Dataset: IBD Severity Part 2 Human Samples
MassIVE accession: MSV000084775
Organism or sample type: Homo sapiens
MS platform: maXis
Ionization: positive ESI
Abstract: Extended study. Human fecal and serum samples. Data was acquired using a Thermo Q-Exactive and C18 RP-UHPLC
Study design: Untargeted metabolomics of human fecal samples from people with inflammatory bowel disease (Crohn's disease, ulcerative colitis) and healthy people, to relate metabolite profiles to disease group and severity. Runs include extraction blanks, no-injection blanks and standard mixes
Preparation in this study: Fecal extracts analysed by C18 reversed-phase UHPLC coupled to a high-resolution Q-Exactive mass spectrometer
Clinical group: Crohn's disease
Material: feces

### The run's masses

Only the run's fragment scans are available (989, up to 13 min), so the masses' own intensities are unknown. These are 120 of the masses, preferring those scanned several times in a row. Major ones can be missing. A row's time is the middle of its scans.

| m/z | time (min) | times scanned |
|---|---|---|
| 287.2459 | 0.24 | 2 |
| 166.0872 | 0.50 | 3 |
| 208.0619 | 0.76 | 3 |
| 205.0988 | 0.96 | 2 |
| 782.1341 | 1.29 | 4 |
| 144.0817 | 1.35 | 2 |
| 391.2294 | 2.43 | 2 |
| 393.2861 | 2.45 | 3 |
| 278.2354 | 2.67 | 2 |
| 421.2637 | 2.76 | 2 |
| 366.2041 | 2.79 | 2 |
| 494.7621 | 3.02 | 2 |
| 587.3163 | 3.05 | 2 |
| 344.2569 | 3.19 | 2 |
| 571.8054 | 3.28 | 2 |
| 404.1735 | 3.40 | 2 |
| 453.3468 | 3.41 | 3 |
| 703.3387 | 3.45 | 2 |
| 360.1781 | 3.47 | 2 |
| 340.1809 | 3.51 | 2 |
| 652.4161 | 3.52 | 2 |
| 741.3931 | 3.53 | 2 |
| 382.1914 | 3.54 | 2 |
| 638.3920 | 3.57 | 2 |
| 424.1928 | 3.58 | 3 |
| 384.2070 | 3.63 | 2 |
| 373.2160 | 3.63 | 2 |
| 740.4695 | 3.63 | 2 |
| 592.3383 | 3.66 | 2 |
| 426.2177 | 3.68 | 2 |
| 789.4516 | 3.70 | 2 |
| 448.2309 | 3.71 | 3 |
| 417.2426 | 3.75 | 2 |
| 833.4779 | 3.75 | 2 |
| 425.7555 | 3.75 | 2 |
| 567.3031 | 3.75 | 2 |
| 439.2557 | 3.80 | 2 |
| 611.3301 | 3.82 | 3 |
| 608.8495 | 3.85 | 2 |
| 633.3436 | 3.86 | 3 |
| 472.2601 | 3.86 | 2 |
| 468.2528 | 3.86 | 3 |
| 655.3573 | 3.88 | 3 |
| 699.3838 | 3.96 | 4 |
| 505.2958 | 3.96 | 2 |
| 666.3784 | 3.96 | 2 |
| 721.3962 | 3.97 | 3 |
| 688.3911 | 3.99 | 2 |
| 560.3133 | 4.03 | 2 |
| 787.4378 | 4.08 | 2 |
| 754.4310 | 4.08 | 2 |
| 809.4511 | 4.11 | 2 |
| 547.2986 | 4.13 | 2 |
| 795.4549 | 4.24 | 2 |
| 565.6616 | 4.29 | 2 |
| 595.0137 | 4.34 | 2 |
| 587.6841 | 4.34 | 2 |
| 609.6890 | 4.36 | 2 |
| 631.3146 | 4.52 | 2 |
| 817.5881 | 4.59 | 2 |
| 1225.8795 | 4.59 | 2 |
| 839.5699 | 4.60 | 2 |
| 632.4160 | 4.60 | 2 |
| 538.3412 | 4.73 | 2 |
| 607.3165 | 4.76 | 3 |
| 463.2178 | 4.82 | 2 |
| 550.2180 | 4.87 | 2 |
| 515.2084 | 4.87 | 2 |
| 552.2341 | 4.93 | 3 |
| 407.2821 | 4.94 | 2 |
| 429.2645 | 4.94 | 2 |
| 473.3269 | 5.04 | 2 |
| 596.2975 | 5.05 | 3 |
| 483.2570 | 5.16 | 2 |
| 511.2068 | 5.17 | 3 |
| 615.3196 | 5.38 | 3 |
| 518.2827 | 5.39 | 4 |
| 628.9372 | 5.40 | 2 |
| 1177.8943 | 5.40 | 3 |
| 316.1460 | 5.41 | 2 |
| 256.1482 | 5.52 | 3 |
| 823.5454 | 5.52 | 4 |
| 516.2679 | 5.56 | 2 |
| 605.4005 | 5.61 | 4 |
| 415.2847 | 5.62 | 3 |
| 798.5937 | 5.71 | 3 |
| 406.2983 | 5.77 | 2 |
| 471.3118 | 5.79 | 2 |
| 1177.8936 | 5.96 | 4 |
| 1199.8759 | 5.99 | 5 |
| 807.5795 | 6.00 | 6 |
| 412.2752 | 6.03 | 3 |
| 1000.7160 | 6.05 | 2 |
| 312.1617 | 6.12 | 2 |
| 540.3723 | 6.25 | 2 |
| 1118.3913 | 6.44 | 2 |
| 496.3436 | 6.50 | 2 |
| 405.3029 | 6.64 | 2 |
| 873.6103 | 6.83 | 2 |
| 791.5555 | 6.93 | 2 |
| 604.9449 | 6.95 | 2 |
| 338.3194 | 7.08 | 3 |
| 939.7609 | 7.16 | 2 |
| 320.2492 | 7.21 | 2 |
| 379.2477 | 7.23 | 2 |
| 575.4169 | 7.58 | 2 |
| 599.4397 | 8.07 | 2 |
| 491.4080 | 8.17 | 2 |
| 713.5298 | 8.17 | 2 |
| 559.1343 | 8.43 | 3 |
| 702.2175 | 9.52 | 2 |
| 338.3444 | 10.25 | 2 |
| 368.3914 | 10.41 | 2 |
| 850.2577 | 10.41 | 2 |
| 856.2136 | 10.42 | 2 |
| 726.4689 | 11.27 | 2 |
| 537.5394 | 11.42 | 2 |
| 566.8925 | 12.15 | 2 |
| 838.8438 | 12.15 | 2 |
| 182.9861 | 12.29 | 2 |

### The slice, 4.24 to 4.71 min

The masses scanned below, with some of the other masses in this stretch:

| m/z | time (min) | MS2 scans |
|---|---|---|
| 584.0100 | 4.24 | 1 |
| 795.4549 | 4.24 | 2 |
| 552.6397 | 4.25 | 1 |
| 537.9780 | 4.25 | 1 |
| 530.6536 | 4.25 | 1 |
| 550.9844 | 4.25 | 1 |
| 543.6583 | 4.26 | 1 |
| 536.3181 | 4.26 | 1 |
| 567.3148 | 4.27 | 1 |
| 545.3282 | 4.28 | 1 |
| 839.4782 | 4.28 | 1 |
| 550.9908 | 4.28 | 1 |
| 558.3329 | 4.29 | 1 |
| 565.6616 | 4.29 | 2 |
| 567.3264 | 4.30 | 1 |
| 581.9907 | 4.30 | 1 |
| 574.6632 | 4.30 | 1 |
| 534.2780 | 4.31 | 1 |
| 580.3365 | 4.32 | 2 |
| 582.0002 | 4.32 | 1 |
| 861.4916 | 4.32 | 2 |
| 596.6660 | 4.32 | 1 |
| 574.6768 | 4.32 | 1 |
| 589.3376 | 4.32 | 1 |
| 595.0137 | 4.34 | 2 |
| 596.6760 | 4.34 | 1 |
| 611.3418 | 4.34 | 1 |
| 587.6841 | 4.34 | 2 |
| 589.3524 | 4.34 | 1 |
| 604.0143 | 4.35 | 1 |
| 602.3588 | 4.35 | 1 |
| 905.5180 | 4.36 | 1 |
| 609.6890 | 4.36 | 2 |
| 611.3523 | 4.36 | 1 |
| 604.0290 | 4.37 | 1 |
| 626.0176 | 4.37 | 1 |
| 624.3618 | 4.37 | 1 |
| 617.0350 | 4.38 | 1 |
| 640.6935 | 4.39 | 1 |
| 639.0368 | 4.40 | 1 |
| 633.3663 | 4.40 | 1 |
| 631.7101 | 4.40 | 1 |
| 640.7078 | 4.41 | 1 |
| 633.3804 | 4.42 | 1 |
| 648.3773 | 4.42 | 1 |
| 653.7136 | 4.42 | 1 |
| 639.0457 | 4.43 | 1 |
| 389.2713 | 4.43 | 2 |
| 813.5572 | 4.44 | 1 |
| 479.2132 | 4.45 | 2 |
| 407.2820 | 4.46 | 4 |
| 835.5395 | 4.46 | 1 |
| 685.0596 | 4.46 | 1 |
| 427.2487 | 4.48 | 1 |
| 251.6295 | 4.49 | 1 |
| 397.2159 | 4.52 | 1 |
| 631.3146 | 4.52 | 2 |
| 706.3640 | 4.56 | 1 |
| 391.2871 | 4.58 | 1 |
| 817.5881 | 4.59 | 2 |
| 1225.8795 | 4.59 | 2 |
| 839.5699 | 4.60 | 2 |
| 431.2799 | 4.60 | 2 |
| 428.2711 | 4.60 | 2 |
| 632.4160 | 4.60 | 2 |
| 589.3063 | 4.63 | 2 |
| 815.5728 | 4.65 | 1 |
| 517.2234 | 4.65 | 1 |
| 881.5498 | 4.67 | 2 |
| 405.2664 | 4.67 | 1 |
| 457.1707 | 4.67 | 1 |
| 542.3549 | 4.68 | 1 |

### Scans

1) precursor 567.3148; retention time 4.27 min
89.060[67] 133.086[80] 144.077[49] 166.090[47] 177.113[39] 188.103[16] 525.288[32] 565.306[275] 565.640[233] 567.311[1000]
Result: Small ions: 144.077 C5H10N3O2+, 133.086 C6H13O3+, 89.060 C4H9O2+.

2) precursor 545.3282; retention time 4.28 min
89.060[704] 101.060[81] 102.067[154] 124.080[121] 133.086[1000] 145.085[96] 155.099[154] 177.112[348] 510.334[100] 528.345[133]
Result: Small ions: 133.086 C6H13O3+, 101.060 C5H9O2+, 89.060 C4H9O2+.

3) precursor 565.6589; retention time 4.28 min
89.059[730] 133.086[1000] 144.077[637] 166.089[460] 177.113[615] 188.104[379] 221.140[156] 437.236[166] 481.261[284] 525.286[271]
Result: Small ions: 133.086 C6H13O3+, 89.059 C4H9O2+.

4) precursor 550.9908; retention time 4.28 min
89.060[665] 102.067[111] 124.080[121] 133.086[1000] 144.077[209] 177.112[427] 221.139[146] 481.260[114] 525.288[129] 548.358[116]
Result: Small ions: 144.077 C5H10N3O2+, 133.086 C6H13O3+, 89.060 C4H9O2+.

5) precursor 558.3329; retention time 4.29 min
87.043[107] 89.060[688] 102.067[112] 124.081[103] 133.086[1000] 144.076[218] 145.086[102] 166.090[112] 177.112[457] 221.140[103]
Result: Small ions: 145.086 C7H13O3+, 144.076 C5H10N3O2+, 133.086 C6H13O3+, 89.060 C4H9O2+, 87.043 C4H7O2+.

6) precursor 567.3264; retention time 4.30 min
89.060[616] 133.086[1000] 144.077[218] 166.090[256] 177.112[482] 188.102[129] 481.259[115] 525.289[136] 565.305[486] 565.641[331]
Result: Small ions: 144.077 C5H10N3O2+, 133.086 C6H13O3+, 89.060 C4H9O2+.

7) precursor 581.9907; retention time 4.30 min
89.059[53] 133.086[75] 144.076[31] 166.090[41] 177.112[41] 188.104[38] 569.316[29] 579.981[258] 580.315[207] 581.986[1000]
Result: Small ions: 144.076 C5H10N3O2+, 133.086 C6H13O3+, 89.059 C4H9O2+.

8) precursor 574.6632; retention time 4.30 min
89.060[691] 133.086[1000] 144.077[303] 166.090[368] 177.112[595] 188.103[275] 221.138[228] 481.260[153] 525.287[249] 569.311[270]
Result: Small ions: 144.077 C5H10N3O2+, 133.086 C6H13O3+, 89.060 C4H9O2+.

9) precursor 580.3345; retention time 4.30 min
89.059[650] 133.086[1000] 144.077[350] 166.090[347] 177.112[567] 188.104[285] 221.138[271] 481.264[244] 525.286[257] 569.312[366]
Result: Small ions: 144.077 C5H10N3O2+, 133.086 C6H13O3+, 89.059 C4H9O2+.

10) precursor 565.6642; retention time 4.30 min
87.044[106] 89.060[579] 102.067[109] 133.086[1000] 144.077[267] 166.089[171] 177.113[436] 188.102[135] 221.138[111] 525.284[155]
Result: Small ions: 133.086 C6H13O3+, 89.060 C4H9O2+, 87.044 C4H7O2+.

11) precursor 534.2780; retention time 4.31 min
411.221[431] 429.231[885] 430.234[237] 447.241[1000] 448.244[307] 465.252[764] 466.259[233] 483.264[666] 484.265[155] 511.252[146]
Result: Not annotated.

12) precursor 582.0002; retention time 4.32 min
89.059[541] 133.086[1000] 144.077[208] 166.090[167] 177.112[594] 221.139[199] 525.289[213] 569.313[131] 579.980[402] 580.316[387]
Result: Small ions: 144.077 C5H10N3O2+, 133.086 C6H13O3+, 89.059 C4H9O2+.

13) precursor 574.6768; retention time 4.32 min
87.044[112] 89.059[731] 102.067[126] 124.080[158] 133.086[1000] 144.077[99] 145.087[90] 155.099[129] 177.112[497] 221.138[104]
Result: Small ions: 144.077 C5H10N3O2+, 133.086 C6H13O3+, 89.059 C4H9O2+, 87.044 C4H7O2+.

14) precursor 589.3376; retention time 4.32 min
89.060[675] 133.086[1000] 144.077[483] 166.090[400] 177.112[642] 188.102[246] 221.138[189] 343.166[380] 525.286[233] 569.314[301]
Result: Best ion formula, uncertain: C29H45N6O7+. This spectrum alone may not be enough to confirm it.
Peak formulas, by exact mass:
- 144.077 C5H10N3O2+

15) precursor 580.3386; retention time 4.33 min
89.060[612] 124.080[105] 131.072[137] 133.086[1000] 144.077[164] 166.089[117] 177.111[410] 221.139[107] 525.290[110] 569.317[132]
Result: Small ions: 133.086 C6H13O3+, 89.060 C4H9O2+.

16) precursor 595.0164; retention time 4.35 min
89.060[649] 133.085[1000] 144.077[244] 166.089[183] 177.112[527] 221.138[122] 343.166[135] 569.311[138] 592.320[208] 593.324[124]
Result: Small ions: 133.085 C6H13O3+, 89.060 C4H9O2+.

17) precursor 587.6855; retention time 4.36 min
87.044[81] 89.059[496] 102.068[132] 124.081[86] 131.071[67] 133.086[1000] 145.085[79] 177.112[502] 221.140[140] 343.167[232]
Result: Small ions: 133.086 C6H13O3+, 131.071 C6H11O3+, 89.059 C4H9O2+, 87.044 C4H7O2+.

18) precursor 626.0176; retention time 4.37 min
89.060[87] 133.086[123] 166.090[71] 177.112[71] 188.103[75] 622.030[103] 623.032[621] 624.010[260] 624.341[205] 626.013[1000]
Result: Small ions: 133.086 C6H13O3+, 89.060 C4H9O2+.

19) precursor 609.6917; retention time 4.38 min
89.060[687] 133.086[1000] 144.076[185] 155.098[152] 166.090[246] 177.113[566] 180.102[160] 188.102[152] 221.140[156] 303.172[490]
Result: Small ions: 144.076 C5H10N3O2+, 133.086 C6H13O3+, 89.060 C4H9O2+.

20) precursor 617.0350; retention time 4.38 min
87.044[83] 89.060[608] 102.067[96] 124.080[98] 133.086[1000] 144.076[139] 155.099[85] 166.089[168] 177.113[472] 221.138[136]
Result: Small ions: 144.076 C5H10N3O2+, 133.086 C6H13O3+, 89.060 C4H9O2+, 87.044 C4H7O2+.

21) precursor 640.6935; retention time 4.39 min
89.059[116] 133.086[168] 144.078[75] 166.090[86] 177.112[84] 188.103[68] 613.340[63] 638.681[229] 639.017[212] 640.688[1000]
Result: Small ions: 133.086 C6H13O3+.

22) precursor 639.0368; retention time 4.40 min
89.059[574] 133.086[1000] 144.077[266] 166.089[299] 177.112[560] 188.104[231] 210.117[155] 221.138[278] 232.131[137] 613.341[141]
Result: Small ions: 133.086 C6H13O3+, 89.059 C4H9O2+.

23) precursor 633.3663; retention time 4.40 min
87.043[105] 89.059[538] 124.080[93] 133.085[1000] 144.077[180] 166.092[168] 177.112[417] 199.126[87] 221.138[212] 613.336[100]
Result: Small ions: 133.085 C6H13O3+, 89.059 C4H9O2+.

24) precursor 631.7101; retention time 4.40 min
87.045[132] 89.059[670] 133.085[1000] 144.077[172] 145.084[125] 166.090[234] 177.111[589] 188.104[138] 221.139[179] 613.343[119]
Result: Small ions: 133.085 C6H13O3+, 89.059 C4H9O2+.

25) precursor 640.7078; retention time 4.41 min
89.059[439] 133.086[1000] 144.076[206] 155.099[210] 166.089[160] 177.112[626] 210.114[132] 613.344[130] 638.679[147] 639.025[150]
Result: Small ions: 133.086 C6H13O3+, 89.059 C4H9O2+.

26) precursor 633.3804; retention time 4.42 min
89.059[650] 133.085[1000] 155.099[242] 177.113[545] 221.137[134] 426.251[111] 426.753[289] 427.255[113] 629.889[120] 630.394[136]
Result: Small ions: 133.085 C6H13O3+, 89.059 C4H9O2+.

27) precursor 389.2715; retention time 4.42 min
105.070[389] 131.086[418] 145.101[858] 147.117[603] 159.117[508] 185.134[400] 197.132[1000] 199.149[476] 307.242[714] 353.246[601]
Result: The ion is C24H37O4+. Class: Steroids and steroid derivatives.
Peak formulas, by exact mass:
- 353.246 C24H33O2+ (loss of 2 H2O)
- 307.242 C23H31+
- 199.149 C15H19+
- 197.132 C15H17+
- 159.117 C12H15+
- 147.117 C11H15+
- 145.101 C11H13+
- 131.086 C10H11+
- 105.070 C8H9+

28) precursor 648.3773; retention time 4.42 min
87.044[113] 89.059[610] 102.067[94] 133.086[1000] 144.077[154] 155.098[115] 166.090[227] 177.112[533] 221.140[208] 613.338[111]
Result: Small ions: 133.086 C6H13O3+, 89.059 C4H9O2+, 87.044 C4H7O2+.

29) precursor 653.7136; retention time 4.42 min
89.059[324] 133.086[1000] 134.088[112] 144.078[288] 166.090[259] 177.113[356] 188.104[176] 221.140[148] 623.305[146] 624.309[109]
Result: Small ions: 133.086 C6H13O3+, 89.059 C4H9O2+.

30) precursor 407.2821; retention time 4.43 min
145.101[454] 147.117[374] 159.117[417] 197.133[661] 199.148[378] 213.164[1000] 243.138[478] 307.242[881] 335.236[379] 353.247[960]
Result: Neutral formula C24H38O5 ([M+H]+); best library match 3-alpha-7-beta-12-keto, SMILES CC(CCC(=O)O)C1CCC2C3C(O)CC4CC(O)CCC4(C)C3CC(=O)C12C. Class: Steroids and steroid derivatives.
Peak formulas, by exact mass:
- 353.247 C24H33O2+ (loss of 3 H2O)
- 335.236 C24H31O+
- 307.242 C23H31+
- 213.164 C16H21+
- 199.148 C15H19+
- 197.133 C15H17+
- 159.117 C12H15+
- 147.117 C11H15+
- 145.101 C11H13+

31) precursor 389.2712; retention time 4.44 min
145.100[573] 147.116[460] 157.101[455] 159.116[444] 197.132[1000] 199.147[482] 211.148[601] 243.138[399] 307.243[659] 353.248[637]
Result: The ion is C24H37O4+. Class: Steroids and steroid derivatives.
Peak formulas, by exact mass:
- 353.248 C24H33O2+ (loss of 2 H2O)
- 243.138 C16H19O2+
- 211.148 C16H19+
- 199.147 C15H19+
- 197.132 C15H17+
- 159.116 C12H15+
- 157.101 C12H13+
- 147.116 C11H15+
- 145.100 C11H13+

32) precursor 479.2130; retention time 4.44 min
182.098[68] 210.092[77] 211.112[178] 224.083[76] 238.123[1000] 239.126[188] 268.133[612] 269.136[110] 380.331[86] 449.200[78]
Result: Likely formula C28H31ClN2O3 ([M+H]+, ion C28H32ClN2O3+). Class: Benzene and substituted derivatives.
Peak formulas, by exact mass:
- 449.200 C27H30ClN2O2+ (loss of CH2O)
- 268.133 C17H18NO2+
- 238.123 C16H16NO+
- 224.083 C12H15ClNO+
- 211.112 C15H15O+

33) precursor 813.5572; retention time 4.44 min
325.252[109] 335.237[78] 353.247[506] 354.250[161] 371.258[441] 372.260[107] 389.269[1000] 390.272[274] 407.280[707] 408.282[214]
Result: Appears at about the same time as scan 30, and the two masses fit one molecule, C24H38O5, as [M+H]+ there and [2M+H]+ here. That would make the ion C48H77O10+.
Peak formulas, by exact mass:
- 407.280 C24H39O5+
- 389.269 C24H37O4+
- 371.258 C24H35O3+
- 353.247 C24H33O2+
- 335.237 C24H31O+
- 325.252 C23H33O+

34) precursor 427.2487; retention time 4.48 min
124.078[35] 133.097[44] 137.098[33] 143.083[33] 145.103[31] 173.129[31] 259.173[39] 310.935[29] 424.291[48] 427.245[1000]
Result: Best ion formula, uncertain: C24H36NaO5+.

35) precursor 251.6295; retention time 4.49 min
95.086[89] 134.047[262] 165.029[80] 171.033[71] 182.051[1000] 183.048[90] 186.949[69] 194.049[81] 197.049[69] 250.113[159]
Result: Unknown.

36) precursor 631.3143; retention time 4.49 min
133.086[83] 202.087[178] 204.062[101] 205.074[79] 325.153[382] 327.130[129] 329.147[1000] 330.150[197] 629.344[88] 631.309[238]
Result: Best ion formula, uncertain: C33H44N4NaO7+.
Chance of each structure for C33H44N4O7 [M+Na]+:
- CCC1=C(C)C(Cc2[nH]c(Cc3[nH]c(CC4NC(=O)C(C)=C4CCO)c(C)c3CCC(=O)O)c(CCC(=O)O)c2C)NC1=O 25%
- none of these 75%
Peak formulas, by exact mass:
- 631.309 C33H44N4NaO7+ (precursor)
- 329.147 C16H22N2NaO4+
- 205.074 C12H10N2Na+
- 202.087 C12H12NO2+

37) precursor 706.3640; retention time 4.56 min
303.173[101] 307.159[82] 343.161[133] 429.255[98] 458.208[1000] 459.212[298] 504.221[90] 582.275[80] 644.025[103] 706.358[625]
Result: No annotation.

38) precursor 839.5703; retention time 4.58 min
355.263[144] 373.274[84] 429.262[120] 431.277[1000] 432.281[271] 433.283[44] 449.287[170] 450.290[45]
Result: The ion is C48H80NaO10+. Class: Steroids and steroid derivatives.
Peak formulas, by exact mass:
- 373.274 C24H37O3+
- 355.263 C24H35O2+

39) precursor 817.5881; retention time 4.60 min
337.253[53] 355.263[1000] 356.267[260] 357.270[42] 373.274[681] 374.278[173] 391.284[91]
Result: The ion is C48H81O10+. Class: Steroids and steroid derivatives.
Peak formulas, by exact mass:
- 391.284 C24H39O4+
- 373.274 C24H37O3+
- 355.263 C24H35O2+
- 337.253 C24H33O+

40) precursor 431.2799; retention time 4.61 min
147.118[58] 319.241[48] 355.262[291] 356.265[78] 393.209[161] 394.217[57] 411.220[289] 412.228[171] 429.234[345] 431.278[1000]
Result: The ion is C24H40NaO5+.

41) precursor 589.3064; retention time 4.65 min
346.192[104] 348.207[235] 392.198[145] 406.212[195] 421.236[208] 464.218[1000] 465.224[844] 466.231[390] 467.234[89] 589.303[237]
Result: Likely formula C33H40N4O6 ([M+H]+, ion C33H41N4O6+). Class: Tetrapyrroles and derivatives.
Chance of each structure for C33H40N4O6 [M+H]+:
- CC=C1C(=CC2=NC(=Cc3[nH]c(CC4NC(=O)C(CC)=C4C)c(C)c3CCC(=O)O)C(CCC(=O)O)=C2C)NC(=O)C1C (in silico) 13%
- none of these 87%
Peak formulas, by exact mass:
- 589.303 C33H41N4O6+ (precursor)
- 466.231 C26H32N3O5+
- 465.224 C26H31N3O5+•
- 464.218 C26H30N3O5+
- 421.236 C27H33O4+
- 406.212 C24H28N3O3+
- 348.207 C22H26N3O+

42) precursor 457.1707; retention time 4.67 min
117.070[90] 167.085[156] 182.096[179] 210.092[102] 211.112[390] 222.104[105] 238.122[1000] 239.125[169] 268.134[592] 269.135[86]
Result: Small ions: 117.070 C9H9+.

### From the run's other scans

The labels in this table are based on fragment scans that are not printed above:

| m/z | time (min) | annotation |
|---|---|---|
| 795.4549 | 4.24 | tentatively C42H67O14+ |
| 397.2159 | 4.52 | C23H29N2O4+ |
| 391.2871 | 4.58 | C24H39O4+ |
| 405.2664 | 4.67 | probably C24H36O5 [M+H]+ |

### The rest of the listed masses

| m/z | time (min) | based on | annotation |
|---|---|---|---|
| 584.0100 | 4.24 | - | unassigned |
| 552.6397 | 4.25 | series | probably an ethoxylated polymer, in a series with steps of C2H4O |
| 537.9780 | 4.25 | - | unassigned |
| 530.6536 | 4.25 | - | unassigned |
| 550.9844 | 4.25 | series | probably an ethoxylated polymer, in a series with steps of C2H4O |
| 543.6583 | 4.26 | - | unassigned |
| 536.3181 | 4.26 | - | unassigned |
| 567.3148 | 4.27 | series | probably an ethoxylated polymer, in a series with steps of C2H4O |
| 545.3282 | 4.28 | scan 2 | unassigned |
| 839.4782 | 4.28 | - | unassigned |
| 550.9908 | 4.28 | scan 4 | unassigned |
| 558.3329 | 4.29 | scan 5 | unassigned |
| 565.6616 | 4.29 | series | probably an ethoxylated polymer, in a series with steps of C2H4O |
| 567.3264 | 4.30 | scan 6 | unassigned |
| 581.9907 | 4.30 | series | probably an ethoxylated polymer, in a series with steps of C2H4O |
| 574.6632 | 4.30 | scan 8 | unassigned |
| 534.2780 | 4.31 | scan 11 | unassigned |
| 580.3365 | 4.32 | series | probably an ethoxylated polymer, in a series with steps of C2H4O |
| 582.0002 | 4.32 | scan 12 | unassigned |
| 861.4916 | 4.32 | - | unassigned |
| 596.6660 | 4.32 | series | probably an ethoxylated polymer, in a series with steps of C2H4O |
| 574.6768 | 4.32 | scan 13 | unassigned |
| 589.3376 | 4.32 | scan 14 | tentatively C29H45N6O7+ |
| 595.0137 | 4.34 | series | probably an ethoxylated polymer, in a series with steps of C2H4O |
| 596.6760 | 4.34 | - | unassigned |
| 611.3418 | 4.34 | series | probably an ethoxylated polymer, in a series with steps of C2H4O |
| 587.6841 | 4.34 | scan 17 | unassigned |
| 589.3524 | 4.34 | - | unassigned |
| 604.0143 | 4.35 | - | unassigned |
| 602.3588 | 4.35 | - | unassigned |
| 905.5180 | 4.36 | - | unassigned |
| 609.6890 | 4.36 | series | probably an ethoxylated polymer, in a series with steps of C2H4O |
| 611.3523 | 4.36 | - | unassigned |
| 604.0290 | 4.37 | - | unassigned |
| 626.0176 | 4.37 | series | probably an ethoxylated polymer, in a series with steps of C2H4O |
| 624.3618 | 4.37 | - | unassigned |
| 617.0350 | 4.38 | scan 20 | unassigned |
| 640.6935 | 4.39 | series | probably an ethoxylated polymer, in a series with steps of C2H4O |
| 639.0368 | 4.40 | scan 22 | unassigned |
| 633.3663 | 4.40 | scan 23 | unassigned |
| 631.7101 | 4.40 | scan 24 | unassigned |
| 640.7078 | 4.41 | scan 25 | unassigned |
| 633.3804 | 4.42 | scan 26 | unassigned |
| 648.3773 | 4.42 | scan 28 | unassigned |
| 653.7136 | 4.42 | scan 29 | unassigned |
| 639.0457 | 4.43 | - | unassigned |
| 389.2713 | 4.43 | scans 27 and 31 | C24H37O4+ |
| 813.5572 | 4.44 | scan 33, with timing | probably [2M+H]+ of the molecule that gives 407.2820 (putatively 3-alpha-7-beta-12-keto) |
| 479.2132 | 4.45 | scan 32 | probably C28H31ClN2O3 [M+H]+ |
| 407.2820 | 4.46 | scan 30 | putatively 3-alpha-7-beta-12-keto, C24H38O5 [M+H]+ |
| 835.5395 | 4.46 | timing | probably [2M+Na]+ of the molecule that gives 407.2820 (putatively 3-alpha-7-beta-12-keto) |
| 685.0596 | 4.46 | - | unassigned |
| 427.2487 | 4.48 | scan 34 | tentatively C24H36NaO5+ |
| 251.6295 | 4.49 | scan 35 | unassigned |
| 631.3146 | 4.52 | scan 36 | tentatively C33H44N4NaO7+ |
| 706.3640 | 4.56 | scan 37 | unassigned |
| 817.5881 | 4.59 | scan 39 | C48H81O10+ |
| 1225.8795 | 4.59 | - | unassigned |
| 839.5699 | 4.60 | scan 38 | C48H80NaO10+ |
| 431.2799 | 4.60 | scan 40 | probably C24H40NaO5+ |
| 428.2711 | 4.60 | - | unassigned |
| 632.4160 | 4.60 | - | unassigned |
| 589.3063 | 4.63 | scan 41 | probably C33H40N4O6 [M+H]+ |
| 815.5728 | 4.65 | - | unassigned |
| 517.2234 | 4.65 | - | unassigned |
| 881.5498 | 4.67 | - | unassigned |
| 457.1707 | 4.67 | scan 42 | unassigned |
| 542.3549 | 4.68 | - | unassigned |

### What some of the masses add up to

- At 4.46 min, 3 masses probably come from one molecule, putatively 3-alpha-7-beta-12-keto (C24H38O5): 407.2820 [M+H]+, 813.5572 [2M+H]+ and 835.5395 [2M+Na]+.